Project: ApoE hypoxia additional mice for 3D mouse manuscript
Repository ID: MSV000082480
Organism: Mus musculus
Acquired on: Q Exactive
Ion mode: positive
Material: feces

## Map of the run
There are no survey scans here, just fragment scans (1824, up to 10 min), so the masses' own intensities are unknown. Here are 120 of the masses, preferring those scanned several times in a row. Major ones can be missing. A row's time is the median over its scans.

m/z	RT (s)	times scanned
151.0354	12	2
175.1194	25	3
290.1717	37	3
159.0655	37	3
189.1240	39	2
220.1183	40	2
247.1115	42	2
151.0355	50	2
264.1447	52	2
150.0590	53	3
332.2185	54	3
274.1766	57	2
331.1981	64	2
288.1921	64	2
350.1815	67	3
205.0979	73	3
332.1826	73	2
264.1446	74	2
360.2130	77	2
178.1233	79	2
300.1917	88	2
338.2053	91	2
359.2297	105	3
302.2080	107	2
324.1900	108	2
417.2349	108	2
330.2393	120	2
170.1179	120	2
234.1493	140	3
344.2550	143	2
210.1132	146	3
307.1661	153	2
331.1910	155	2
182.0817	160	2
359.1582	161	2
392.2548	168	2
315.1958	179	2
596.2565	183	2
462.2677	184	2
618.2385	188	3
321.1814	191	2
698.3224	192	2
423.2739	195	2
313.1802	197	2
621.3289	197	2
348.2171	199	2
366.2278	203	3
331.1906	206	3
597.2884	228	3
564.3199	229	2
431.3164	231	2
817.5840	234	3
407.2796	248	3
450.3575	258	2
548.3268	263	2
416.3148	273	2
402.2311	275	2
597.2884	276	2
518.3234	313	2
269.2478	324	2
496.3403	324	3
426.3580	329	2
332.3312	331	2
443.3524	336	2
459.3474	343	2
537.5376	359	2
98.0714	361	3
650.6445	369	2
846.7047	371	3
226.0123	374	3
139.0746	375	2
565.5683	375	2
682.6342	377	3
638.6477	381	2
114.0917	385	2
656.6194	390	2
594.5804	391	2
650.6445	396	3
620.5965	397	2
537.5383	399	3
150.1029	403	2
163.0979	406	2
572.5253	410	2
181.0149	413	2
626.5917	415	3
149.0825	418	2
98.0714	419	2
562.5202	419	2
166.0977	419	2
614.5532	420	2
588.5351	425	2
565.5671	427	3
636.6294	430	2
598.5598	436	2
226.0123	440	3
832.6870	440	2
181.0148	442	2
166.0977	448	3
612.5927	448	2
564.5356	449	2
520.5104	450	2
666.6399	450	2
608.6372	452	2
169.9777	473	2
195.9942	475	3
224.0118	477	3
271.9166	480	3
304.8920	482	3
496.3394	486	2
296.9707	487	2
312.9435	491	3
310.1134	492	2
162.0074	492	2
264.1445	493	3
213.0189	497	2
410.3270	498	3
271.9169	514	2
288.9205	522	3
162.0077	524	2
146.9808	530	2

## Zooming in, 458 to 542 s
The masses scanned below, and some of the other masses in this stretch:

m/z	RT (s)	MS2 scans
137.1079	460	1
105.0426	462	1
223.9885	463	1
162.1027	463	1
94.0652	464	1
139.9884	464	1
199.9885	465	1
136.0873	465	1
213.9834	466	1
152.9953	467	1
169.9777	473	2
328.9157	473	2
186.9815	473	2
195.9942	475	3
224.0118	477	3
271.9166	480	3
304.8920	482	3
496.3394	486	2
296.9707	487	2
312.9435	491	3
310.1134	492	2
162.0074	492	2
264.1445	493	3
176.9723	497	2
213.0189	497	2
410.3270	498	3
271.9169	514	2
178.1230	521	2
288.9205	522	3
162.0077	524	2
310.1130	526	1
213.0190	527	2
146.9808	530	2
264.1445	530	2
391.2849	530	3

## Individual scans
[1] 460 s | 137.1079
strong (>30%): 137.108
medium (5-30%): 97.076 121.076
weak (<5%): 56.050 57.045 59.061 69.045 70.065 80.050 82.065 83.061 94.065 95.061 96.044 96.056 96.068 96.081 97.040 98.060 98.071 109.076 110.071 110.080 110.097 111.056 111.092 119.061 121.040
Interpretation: Best ion formula, uncertain: C8H13N2+. (p = 0.87).
Peaks:
56.050 C3H6N+ (loss of C5H7N)
57.045 C2H5N2+ (loss of C6H8)
59.061 C2H7N2+ (loss of C6H6)
69.045 C3H5N2+ (loss of C5H8)
70.065 C4H8N+ (loss of C4H5N)
80.050 C5H6N+ (loss of C3H7N)
82.065 C5H8N+ (loss of C3H5N)
83.061 C4H7N2+ (loss of C4H6)
94.065 C6H8N+ (loss of C2H5N)
95.061 C5H7N2+ (loss of C3H6)
96.081 C6H10N+ (loss of C2H3N)
97.076 C5H9N2+ (loss of C3H4)
109.076 C6H9N2+ (loss of C2H4)
110.097 C7H12N+ (loss of HCN)
111.092 C6H11N2+ (loss of C2H2)
121.076 C7H9N2+ (loss of CH4)
137.108 C8H13N2+ (precursor)

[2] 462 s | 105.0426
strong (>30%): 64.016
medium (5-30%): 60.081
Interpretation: Best ion formula, uncertain: C4H6N2Na+. A better scan would help confirm this. (p = 0.70).
Peaks:
64.016 C2H3NNa+ (loss of C2H3N)

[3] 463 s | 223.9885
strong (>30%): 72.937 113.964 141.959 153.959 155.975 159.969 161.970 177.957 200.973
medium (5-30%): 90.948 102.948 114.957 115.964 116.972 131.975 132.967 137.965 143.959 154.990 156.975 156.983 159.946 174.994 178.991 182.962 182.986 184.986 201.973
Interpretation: Likely inorganic or metal-containing ion. (p = 0.80)

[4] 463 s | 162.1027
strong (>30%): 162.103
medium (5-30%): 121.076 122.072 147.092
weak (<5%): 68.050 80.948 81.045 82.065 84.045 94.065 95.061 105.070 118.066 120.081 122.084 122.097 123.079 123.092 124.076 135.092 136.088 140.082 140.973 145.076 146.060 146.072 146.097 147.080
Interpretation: Best ion formula, uncertain: C9H12N3+. A better scan would help confirm this. (p = 0.81).
Peaks:
68.050 C4H6N+ (loss of C5H6N2)
81.045 C4H5N2+ (loss of C5H7N)
82.065 C5H8N+ (loss of C4H4N2)
94.065 C6H8N+ (loss of C3H4N2)
95.061 C5H7N2+ (loss of C4H5N)
105.070 C8H9+ (loss of CH3N3)
118.066 C8H8N+ (loss of CH4N2)
120.081 C8H10N+ (loss of CH2N2)
121.076 C7H9N2+ (loss of C2H3N)
122.072 C6H8N3+ (loss of C3H4)
122.084 C7H10N2+•
122.097 C8H12N+ (loss of CN2)
123.079 C6H9N3+•
123.092 C7H11N2+ (loss of C2HN)
135.092 C8H11N2+ (loss of HCN)
136.088 C7H10N3+ (loss of C2H2)
145.076 C9H9N2+ (loss of NH3)
146.072 C8H8N3+ (loss of CH4)
162.103 C9H12N3+ (precursor)

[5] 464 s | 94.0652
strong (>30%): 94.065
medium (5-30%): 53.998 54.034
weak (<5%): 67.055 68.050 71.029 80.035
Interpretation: Best ion formula, uncertain: C6H8N+. (p = 0.52).
Peaks:
54.034 C3H4N+ (loss of C3H4)
67.055 C5H7+ (loss of HCN)
68.050 C4H6N+ (loss of C2H2)
94.065 C6H8N+ (precursor)

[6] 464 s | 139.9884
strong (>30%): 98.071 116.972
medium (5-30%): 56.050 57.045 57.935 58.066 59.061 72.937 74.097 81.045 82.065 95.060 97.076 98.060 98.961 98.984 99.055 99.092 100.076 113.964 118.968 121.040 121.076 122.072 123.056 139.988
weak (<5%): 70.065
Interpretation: Likely inorganic or metal-containing ion. A better scan would help confirm this. (p = 0.78)

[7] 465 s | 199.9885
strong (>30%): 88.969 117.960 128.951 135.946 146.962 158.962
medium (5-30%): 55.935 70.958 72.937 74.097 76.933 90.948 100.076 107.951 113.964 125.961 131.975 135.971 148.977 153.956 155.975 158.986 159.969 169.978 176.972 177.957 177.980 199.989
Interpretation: Likely inorganic or metal-containing ion. (p = 0.80)

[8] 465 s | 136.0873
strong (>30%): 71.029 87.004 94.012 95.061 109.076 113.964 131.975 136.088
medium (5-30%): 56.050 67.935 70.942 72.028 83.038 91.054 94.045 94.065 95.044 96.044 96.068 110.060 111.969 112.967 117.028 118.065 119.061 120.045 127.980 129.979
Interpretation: Composition C7H10N3+; not identified further. A better scan would help confirm this.

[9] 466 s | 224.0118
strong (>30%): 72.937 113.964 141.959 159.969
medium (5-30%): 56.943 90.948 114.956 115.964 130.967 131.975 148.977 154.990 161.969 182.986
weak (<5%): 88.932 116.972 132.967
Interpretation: Likely inorganic or metal-containing ion. (p = 0.80)

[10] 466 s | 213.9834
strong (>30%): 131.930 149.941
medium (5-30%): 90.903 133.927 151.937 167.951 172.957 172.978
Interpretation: Likely inorganic or metal-containing ion. (p = 0.80)

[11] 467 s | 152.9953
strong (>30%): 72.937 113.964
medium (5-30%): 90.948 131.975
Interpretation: Likely inorganic or metal-containing ion. (p = 0.80)

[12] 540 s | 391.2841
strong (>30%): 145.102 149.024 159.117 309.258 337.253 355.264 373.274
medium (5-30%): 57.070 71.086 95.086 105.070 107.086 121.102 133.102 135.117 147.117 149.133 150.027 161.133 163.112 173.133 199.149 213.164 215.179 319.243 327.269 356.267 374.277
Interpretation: Likely 12-Ketolithocholic acid, CC(CCC(=O)O)C1CCC2C3CCC4CC(O)CCC4(C)C3CC(=O)C12C or a close isomer (C24H38O4, [M+H]+). (p = 0.74).
Peaks:
57.070 C4H9+
71.086 C5H11+
95.086 C7H11+
105.070 C8H9+
107.086 C8H11+
121.102 C9H13+
133.102 C10H13+
135.117 C10H15+
145.102 C11H13+
147.117 C11H15+
149.024 C8H5O3+
149.133 C11H17+
159.117 C12H15+
161.133 C12H17+
163.112 C11H15O+
173.133 C13H17+
199.149 C15H19+ (loss of C9H20O4)
213.164 C16H21+ (loss of C8H18O4)
215.179 C16H23+ (loss of C8H16O4)
309.258 C23H33+
319.243 C24H31+
327.269 C23H35O+ (loss of CH2O2 + H2O)
337.253 C24H33O+ (loss of 3 H2O)
355.264 C24H35O2+ (loss of 2 H2O)
373.274 C24H37O3+ (loss of H2O)
Possible structures for C24H38O4 [M+H]+ (probability):
12-Ketolithocholic acid, CC(CCC(=O)O)C1CCC2C3CCC4CC(O)CCC4(C)C3CC(=O)C12C 22%
3beta-Hydroxy-11-oxo-5beta-cholan-24-oic Acid, CC(CCC(=O)O)C1CCC2C3CCC4CC(O)CCC4(C)C3C(=O)CC12C 12%
3alpha,7beta-Dihydroxy-5beta-chol-22-en-24-oic Acid, CC(C=CC(=O)O)C1CCC2C3C(O)CC4CC(O)CCC4(C)C3CCC12C 6%
7beta-Hydroxy-12-oxo-5beta-cholan-24-oic Acid, CC(CCC(=O)O)C1CCC2C3C(O)CC4CCCCC4(C)C3CC(=O)C12C 5%
something else 55%

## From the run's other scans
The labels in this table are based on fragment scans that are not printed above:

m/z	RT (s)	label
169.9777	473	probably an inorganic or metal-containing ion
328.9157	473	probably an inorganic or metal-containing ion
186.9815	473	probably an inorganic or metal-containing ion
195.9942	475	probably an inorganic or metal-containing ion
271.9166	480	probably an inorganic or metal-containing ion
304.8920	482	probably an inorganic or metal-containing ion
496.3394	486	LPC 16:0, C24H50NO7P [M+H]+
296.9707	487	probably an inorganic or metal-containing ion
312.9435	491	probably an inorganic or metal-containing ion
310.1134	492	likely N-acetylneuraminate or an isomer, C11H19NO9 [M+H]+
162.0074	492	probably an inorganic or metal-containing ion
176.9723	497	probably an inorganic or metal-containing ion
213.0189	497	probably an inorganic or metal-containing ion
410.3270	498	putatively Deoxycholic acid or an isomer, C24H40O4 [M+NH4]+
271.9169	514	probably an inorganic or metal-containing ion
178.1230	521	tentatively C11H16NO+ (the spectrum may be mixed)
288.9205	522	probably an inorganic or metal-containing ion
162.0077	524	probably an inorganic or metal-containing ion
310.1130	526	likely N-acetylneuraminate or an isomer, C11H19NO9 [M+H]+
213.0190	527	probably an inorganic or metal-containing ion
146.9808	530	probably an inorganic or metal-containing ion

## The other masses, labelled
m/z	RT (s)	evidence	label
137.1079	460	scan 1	tentatively C8H13N2+
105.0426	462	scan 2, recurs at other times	tentatively C4H6N2Na+ (perhaps background, or a peak's tail)
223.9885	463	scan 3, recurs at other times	probably an inorganic or metal-containing ion (perhaps background, or a peak's tail)
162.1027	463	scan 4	tentatively C9H12N3+
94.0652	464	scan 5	tentatively C6H8N+
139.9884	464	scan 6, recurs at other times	probably an inorganic or metal-containing ion (perhaps background, or a peak's tail)
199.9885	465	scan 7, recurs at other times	probably an inorganic or metal-containing ion (perhaps background, or a peak's tail)
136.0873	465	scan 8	probably C7H10N3+
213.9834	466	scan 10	probably an inorganic or metal-containing ion
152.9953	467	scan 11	probably an inorganic or metal-containing ion
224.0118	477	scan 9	probably an inorganic or metal-containing ion
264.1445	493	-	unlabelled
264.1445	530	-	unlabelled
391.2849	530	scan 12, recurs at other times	likely 12-Ketolithocholic acid or an isomer, C24H38O4 [M+H]+ (perhaps background, or a peak's tail)